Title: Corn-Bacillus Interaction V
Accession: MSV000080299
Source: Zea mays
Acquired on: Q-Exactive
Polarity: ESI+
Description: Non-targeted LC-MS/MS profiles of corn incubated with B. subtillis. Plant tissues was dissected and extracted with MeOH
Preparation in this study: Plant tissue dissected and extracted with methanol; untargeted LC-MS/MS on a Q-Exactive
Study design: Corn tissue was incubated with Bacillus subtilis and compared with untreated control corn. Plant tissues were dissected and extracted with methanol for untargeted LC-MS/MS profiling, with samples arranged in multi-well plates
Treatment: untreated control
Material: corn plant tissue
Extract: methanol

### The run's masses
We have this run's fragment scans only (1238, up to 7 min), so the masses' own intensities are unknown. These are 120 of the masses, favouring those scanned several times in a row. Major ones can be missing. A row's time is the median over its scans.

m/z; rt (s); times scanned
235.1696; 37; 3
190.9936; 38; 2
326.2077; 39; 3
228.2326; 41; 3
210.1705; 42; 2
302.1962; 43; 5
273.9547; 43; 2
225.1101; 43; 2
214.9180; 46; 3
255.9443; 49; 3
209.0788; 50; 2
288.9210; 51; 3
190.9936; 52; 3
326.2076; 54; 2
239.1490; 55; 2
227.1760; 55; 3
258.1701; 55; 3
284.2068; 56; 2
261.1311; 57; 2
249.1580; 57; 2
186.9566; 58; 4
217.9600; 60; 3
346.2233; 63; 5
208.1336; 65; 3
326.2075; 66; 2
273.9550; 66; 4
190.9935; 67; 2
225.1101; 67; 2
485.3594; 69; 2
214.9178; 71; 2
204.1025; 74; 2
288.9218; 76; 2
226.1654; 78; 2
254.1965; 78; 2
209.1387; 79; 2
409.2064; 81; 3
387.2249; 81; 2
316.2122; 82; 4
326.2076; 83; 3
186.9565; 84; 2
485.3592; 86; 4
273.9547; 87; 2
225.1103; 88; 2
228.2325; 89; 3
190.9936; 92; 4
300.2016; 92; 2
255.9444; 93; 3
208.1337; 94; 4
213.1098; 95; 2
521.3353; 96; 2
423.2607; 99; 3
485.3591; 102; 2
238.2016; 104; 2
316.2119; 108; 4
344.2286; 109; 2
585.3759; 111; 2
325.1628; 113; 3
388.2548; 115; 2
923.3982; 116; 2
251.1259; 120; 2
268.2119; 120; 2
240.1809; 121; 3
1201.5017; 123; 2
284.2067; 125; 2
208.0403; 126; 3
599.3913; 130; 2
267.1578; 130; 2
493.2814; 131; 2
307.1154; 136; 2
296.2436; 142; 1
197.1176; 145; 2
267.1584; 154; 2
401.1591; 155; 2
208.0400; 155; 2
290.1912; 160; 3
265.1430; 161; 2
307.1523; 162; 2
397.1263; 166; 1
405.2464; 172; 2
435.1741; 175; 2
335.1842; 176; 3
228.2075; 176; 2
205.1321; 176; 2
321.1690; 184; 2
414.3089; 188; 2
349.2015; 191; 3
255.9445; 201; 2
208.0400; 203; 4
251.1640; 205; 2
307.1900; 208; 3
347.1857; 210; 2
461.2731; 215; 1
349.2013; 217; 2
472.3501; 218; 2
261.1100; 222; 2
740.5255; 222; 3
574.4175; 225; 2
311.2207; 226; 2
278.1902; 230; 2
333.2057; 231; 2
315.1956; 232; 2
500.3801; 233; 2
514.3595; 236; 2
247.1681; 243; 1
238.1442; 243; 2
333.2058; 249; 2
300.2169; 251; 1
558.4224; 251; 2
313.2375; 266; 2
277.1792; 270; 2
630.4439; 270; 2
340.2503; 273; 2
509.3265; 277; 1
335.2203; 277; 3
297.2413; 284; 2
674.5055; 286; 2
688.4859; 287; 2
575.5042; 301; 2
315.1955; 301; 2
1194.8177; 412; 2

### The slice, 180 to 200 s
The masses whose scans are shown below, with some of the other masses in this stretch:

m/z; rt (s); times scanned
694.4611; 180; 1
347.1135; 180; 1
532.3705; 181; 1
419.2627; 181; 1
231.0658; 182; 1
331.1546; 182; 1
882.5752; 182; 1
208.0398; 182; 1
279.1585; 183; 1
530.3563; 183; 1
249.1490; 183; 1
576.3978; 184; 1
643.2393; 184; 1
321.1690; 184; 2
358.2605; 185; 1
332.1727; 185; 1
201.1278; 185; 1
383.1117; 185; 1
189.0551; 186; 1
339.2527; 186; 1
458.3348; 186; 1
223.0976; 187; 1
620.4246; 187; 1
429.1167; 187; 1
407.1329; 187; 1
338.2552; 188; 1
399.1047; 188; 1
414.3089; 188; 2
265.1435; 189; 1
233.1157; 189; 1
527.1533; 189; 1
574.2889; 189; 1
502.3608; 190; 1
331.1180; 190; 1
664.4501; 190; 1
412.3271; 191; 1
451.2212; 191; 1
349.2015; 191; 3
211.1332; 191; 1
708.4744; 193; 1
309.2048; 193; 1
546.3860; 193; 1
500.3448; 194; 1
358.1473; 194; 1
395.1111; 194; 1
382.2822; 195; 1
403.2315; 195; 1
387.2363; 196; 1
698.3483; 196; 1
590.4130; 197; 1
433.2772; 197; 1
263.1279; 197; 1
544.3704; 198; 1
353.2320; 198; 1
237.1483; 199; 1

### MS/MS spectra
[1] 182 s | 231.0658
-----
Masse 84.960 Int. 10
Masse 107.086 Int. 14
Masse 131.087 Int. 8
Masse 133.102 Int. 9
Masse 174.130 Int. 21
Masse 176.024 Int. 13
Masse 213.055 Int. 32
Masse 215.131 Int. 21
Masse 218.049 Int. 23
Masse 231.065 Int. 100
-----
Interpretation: Best ion formula, uncertain: C13H11O4+.

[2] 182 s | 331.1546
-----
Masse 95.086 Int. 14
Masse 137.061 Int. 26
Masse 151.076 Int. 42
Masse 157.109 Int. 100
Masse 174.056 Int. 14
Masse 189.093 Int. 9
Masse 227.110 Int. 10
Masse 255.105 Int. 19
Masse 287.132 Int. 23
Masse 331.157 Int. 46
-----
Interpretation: Ion C19H23O5+, likely [M+H]+ of C19H22O5; structure open. Much of the strong signal is not assigned to this ion.

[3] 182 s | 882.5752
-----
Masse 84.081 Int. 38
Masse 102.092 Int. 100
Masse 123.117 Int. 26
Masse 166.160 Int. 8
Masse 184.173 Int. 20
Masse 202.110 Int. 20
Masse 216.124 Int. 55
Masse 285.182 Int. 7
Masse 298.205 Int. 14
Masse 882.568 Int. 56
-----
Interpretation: By mass alone: 123.117 C9H15+, 102.092 C5H12NO+, 84.081 C5H10N+. Possible markers: 84.081 (lysine or pipecolate immonium). Formula: undetermined. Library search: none.

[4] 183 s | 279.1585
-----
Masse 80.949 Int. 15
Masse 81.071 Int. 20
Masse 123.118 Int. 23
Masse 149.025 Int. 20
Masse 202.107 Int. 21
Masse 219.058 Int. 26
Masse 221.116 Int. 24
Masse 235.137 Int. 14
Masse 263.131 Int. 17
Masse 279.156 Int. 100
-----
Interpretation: Formula: undetermined. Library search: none.

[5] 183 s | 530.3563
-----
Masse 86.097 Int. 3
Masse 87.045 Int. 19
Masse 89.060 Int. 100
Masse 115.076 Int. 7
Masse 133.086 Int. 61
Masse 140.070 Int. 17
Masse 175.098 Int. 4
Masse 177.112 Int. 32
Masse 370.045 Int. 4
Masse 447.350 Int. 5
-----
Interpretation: Best ion formula, uncertain: C24H52NO11+. The call may need more than this one scan. Estimated probability 0.55.
Assigned peaks: 177.112 C8H17O4+ | 133.086 C6H13O3+ | 89.060 C4H9O2+ | 87.045 C4H7O2+

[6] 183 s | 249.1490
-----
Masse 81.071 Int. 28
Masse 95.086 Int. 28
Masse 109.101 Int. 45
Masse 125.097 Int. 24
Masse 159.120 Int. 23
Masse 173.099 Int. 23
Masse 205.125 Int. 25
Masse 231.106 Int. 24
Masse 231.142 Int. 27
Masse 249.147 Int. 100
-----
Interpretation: Composition C15H21O3+; not identified further.

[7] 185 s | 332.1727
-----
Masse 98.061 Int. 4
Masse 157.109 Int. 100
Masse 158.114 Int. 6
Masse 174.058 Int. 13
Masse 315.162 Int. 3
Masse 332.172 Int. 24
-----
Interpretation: Formula: undetermined. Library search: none.

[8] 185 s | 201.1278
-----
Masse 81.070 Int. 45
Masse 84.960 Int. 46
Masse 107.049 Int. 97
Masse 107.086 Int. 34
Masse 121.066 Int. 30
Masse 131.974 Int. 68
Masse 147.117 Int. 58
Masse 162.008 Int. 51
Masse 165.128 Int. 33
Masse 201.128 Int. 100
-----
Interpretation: Best ion formula, uncertain: C14H17O+. Much of the strong signal is not assigned to this ion.

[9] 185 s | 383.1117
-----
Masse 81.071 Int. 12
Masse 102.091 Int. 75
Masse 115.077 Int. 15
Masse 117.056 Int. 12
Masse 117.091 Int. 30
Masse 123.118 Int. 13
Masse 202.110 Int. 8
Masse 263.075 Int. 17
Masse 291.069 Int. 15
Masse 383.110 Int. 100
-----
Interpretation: Best ion formula, uncertain: C19H20NaO7+. This scan alone may not settle the call.

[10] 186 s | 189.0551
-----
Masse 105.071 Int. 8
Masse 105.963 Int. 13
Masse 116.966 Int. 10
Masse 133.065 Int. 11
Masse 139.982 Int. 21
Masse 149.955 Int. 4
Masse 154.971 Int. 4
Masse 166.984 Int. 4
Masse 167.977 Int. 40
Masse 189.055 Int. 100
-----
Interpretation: Best ion formula, uncertain: C11H9O3+. The call may need more than this one scan.

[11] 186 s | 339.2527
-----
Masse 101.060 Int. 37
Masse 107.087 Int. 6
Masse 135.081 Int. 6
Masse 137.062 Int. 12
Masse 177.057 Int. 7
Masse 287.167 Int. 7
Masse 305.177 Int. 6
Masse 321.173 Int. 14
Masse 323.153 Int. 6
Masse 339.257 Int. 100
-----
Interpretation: By mass alone: 135.081 C9H11O+, 101.060 C5H9O2+. Formula: undetermined. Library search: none.

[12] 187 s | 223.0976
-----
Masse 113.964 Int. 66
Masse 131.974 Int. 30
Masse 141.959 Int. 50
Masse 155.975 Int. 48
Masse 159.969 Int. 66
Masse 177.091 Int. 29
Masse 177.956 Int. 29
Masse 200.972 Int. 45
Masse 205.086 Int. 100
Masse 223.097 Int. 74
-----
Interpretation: Ion C12H15O4+, likely [M+H]+ of C12H14O4; structure open. Much of the strong signal is not assigned to this ion.

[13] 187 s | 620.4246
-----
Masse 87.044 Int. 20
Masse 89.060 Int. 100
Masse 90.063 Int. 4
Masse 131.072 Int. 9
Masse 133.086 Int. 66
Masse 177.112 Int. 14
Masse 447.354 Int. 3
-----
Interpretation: Best ion formula, uncertain: C28H62NO13+. Estimated probability 0.51.
Assigned peaks: 177.112 C8H17O4+ | 133.086 C6H13O3+ | 89.060 C4H9O2+ | 87.044 C4H7O2+

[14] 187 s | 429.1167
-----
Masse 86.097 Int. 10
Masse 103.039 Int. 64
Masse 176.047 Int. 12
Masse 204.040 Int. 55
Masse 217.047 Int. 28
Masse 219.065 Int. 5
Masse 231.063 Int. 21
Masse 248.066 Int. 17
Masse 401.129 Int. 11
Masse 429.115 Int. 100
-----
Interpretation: By mass alone: 103.039 C4H7O3+, 86.097 C5H12N+. Possible markers: 86.097 (leucine or isoleucine immonium). Formula: undetermined. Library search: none.

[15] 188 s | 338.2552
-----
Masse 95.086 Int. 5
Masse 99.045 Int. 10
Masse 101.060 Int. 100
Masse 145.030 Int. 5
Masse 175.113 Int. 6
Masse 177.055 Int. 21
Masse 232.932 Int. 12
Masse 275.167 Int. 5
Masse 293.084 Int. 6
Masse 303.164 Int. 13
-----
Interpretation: Ion C16H36NO6+, likely [M+NH4]+ of C16H32O6; structure open. This scan alone may not settle the call. Estimated probability 0.87.
Assigned peaks: 101.060 C5H9O2+ | 99.045 C5H7O2+ | 95.086 C7H11+

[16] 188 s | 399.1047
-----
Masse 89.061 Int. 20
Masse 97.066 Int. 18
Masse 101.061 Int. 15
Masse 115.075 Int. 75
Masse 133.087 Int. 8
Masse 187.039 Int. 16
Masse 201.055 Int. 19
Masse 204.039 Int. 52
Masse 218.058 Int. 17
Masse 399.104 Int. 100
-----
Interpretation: Best ion formula, uncertain: C19H20NaO8+. Estimated probability 0.70.
Assigned peaks: 399.104 C19H20NaO8+ precursor | 218.058 C12H10O4+• | 204.039 C9H9NaO4+• | 201.055 C12H9O3+ | 187.039 C11H7O3+ | 133.087 C6H13O3+ | 115.075 C6H11O2+ | 101.061 C5H9O2+ | 97.066 C6H9O+ | 89.061 C4H9O2+

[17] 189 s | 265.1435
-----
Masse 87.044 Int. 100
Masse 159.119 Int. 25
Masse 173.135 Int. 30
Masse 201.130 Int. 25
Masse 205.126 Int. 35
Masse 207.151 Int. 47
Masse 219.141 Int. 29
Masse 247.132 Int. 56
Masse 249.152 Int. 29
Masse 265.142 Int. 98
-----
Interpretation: Composition C15H21O4+; not identified further. This scan alone may not settle the call.

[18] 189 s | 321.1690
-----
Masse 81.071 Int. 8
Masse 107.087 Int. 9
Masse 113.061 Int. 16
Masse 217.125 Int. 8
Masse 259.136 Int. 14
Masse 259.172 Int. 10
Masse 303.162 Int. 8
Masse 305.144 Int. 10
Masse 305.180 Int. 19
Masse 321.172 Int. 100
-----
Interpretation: By mass alone: 113.061 C6H9O2+, 81.071 C6H9+. Formula: undetermined. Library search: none.

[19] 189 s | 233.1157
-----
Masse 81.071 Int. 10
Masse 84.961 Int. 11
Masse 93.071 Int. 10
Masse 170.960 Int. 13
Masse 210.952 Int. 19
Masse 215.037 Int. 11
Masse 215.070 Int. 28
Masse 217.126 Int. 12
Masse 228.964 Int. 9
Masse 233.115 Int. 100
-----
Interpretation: Best ion formula, uncertain: C12H18NaO3+. This scan alone may not settle the call.

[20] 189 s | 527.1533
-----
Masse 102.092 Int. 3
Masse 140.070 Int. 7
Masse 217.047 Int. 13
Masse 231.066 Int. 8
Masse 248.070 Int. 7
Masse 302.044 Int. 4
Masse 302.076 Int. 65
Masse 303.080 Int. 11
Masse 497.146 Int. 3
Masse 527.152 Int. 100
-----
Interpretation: Best ion formula, uncertain: C25H28NaO11+. Estimated probability 0.79.
Assigned peaks: 527.152 C25H28NaO11+ precursor | 302.076 C14H15NaO6+• | 231.066 C13H11O4+ | 217.047 C10H10NaO4+

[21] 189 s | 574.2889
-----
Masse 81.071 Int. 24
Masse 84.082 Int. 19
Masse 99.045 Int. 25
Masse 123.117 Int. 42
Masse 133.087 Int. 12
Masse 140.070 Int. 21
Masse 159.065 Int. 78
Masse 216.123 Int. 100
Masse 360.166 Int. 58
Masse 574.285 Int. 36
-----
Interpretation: Best ion formula, uncertain: C27H44NO12+. Estimated probability 0.78.
Assigned peaks: 574.285 C27H44NO12+ precursor | 360.166 C16H26NO8+ | 216.123 C10H18NO4+ | 159.065 C7H11O4+ | 123.117 C9H15+ | 99.045 C5H7O2+ | 84.082 C5H10N+ | 81.071 C6H9+

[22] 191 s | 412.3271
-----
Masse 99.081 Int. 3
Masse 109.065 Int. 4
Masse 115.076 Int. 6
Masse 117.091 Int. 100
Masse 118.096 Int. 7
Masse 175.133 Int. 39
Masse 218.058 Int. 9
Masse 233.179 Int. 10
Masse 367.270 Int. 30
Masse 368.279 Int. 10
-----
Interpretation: Best ion formula, uncertain: C20H46NO7+. Estimated probability 0.59.
Assigned peaks: 367.270 C18H39O7+ (loss of C2H7N) | 175.133 C9H19O3+ | 117.091 C6H13O2+ | 115.076 C6H11O2+
Structure candidates for C20H42O7 [M+NH4]+, most likely first: CCOCC(C)OCC(C)OCC(C)OCC(C)OCC(C)OCC(C)O 0.32 | CCOC(C)COC(C)COC(C)COC(C)COC(C)COC(C)CO 0.15 | something else 0.53

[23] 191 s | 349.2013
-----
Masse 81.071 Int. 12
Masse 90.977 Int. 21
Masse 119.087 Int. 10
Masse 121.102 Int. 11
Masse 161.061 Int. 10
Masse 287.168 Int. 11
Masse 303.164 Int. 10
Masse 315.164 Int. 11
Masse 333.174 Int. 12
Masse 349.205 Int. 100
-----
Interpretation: Formula: undetermined. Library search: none.

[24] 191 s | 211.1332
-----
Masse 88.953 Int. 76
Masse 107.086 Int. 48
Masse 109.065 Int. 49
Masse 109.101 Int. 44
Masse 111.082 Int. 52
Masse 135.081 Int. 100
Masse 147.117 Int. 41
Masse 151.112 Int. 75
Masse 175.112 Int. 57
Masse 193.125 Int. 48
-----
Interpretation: Ion C12H19O3+, likely [M+H]+ of C12H18O3; structure open. Estimated probability 0.76.
Assigned peaks: 175.112 C12H15O+ (loss of 2 H2O) | 151.112 C10H15O+ (loss of C2H4O2) | 147.117 C11H15+ (loss of CH2O2 + H2O) | 135.081 C9H11O+ (loss of C3H8O2) | 109.101 C8H13+ | 109.065 C7H9O+ | 107.086 C8H11+

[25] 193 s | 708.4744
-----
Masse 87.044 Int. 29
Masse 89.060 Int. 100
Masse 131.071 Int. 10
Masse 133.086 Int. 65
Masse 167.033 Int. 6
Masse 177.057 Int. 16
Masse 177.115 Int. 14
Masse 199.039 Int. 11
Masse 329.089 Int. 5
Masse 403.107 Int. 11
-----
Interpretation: Ion C32H70NO15+, likely [M+NH4]+ of C32H66O15; structure open. Estimated probability 0.81.
Assigned peaks: 329.089 C14H17O9+ | 199.039 C12H7O3+ | 177.115 C11H15NO+• | 177.057 C13H7N+• | 133.086 C6H13O3+ | 131.071 C6H11O3+ | 89.060 C4H9O2+ | 87.044 C4H7O2+

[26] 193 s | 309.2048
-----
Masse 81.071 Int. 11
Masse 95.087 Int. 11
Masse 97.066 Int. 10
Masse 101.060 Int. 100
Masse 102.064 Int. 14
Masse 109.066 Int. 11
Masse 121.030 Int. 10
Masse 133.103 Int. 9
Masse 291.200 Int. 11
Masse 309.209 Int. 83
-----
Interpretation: By mass alone: 101.060 C5H9O2+, 81.071 C6H9+. Formula: undetermined. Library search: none.

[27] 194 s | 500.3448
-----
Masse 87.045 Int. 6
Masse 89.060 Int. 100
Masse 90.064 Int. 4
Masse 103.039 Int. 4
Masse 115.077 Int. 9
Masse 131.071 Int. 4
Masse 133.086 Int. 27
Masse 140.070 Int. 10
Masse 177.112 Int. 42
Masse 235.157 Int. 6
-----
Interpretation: By mass alone: 89.060 C4H9O2+, 87.045 C4H7O2+. Possible markers: 89.060 (polyethylene glycol unit). Formula: undetermined. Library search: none.

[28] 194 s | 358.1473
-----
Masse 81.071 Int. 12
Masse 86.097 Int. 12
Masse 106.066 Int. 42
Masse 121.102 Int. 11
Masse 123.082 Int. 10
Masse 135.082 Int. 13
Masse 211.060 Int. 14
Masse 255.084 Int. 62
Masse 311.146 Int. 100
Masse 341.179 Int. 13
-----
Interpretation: By mass alone: 121.102 C9H13+, 86.097 C5H12N+, 81.071 C6H9+. Formula: undetermined. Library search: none.

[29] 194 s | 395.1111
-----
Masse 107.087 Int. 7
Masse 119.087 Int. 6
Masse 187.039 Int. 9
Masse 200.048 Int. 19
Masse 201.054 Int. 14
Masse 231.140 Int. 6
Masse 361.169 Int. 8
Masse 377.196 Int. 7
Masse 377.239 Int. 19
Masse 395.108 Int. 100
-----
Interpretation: Best ion formula, uncertain: C20H20NaO7+.

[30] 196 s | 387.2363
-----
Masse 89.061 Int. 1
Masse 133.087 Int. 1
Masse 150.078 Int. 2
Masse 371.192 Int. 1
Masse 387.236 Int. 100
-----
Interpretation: Composition C18H36NaO7+; not identified further. Another ion of the same compound would help confirm this.

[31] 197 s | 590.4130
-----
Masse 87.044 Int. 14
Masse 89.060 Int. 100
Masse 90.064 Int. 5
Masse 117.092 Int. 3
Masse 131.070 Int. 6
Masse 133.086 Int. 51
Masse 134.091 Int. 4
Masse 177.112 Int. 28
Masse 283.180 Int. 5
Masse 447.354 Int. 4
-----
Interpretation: Ion C27H60NO12+, likely [M+NH4]+ of C27H56O12; structure open. Estimated probability 0.77.
Assigned peaks: 177.112 C8H17O4+ | 133.086 C6H13O3+ | 131.070 C6H11O3+ | 89.060 C4H9O2+ | 87.044 C4H7O2+
Structure candidates for C27H56O12 [M+NH4]+, most likely first: CC(CO)OCC(C)OCC(C)OCC(C)OCC(C)OCCOCCOCCOCCOCCOCCO (in silico) 0.13 | CCC(C)COCCOCCOCCOCCOCCOCCOCCOCCOCCOCCOCCO 0.07 | CCCCCOCCOCCOCCOCCOCCOCCOCCOCCOCCOCCOCCO 0.03 | something else 0.77

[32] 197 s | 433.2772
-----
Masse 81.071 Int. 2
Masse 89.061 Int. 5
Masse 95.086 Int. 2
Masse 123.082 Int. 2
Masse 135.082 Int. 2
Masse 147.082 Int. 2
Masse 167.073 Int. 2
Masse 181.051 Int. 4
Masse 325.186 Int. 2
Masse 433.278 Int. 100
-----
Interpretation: Composition C20H42NaO8+; not identified further. Another ion of the same compound would help confirm this.

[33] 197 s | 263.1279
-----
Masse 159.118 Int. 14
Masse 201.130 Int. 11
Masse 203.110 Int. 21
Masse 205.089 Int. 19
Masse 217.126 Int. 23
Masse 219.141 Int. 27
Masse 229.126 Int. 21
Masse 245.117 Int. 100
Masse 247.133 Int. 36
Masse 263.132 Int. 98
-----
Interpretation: Precursor loses H2O to 245.117. Ranked ion formulas (unconfirmed): C15H19O4+, score 0.96. The first would be C15H18O4 as [M+H]+. If C15H19O4+: assigned ions: 245.117 C15H17O3+, 159.118 C12H15+. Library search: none.

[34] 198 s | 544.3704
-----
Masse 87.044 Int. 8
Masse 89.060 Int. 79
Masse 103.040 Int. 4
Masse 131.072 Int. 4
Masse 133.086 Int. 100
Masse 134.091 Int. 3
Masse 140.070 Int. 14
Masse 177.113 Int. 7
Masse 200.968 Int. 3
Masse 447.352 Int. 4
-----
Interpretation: Ion C25H54NO11+, likely [M+NH4]+ of C25H50O11; structure open. Estimated probability 0.81.
Assigned peaks: 133.086 C6H13O3+ | 89.060 C4H9O2+ | 87.044 C4H7O2+

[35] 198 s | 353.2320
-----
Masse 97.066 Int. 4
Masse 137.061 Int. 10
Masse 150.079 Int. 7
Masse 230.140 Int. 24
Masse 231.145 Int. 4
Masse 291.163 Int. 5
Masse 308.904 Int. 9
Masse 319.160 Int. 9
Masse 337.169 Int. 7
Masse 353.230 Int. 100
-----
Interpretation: Best ion formula, uncertain: C20H33O5+.

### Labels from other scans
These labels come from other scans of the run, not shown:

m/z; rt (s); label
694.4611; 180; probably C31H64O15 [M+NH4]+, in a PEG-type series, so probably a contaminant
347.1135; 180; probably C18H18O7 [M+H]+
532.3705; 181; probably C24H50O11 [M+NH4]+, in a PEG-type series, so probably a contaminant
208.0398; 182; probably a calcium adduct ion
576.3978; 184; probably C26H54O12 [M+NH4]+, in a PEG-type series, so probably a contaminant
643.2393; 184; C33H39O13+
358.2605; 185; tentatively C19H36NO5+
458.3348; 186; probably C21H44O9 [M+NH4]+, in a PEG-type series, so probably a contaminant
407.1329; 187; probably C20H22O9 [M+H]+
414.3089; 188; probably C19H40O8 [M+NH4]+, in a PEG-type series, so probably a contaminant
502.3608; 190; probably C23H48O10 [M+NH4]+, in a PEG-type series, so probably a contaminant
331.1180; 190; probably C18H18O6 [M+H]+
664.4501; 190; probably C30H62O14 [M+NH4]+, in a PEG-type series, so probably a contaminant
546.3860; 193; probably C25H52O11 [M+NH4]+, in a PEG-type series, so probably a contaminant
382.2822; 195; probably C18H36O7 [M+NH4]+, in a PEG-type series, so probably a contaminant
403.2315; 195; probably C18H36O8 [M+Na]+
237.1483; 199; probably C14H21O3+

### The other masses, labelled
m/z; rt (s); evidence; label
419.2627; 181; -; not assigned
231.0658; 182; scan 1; tentatively C13H11O4+
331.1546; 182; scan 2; probably C19H22O5 [M+H]+ (the spectrum may be mixed)
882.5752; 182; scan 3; not assigned
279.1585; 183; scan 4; not assigned
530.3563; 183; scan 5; tentatively C24H52NO11+
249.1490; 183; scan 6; probably C15H21O3+
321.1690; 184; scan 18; not assigned
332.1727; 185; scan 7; not assigned
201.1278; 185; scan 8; tentatively C14H17O+ (the spectrum may be mixed)
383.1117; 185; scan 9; tentatively C19H20NaO7+
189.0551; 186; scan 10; tentatively C11H9O3+
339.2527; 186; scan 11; not assigned
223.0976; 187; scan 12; probably C12H14O4 [M+H]+ (the spectrum may be mixed)
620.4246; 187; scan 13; tentatively C28H62NO13+, in a PEG-type series, so probably a contaminant
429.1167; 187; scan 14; not assigned
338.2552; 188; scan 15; probably C16H32O6 [M+NH4]+, in a PEG-type series, so probably a contaminant
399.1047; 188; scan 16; tentatively C19H20NaO8+
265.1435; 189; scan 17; probably C15H21O4+
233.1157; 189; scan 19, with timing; probably [M+Na]+ of the molecule that gives 211.1332 (C12H18O3)
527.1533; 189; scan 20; tentatively C25H28NaO11+
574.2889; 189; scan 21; tentatively C27H44NO12+
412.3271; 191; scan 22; tentatively C20H46NO7+
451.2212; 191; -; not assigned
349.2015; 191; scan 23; not assigned
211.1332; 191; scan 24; probably C12H18O3 [M+H]+
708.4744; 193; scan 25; probably C32H66O15 [M+NH4]+, in a PEG-type series, so probably a contaminant
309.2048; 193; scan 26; not assigned
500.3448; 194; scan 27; not assigned
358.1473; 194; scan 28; not assigned
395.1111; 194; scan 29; tentatively C20H20NaO7+
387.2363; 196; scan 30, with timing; probably [M+Na]+ of the molecule that gives 382.2822 (C18H36O7), in a PEG-type series, so probably a contaminant
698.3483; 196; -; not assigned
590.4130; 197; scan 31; probably C27H56O12 [M+NH4]+, in a PEG-type series, so probably a contaminant
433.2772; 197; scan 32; probably C20H42NaO8+
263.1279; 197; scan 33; not assigned
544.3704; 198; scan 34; probably C25H50O11 [M+NH4]+
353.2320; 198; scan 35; tentatively C20H33O5+

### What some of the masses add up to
- At 191 s, 2 masses probably come from one molecule, C12H18O3: 211.1332 [M+H]+ and 233.1157 [M+Na]+.
- At 195 s, 2 masses probably come from one molecule, C18H36O7, in a PEG-type series, so probably a contaminant: 382.2822 [M+NH4]+ and 387.2363 [M+Na]+.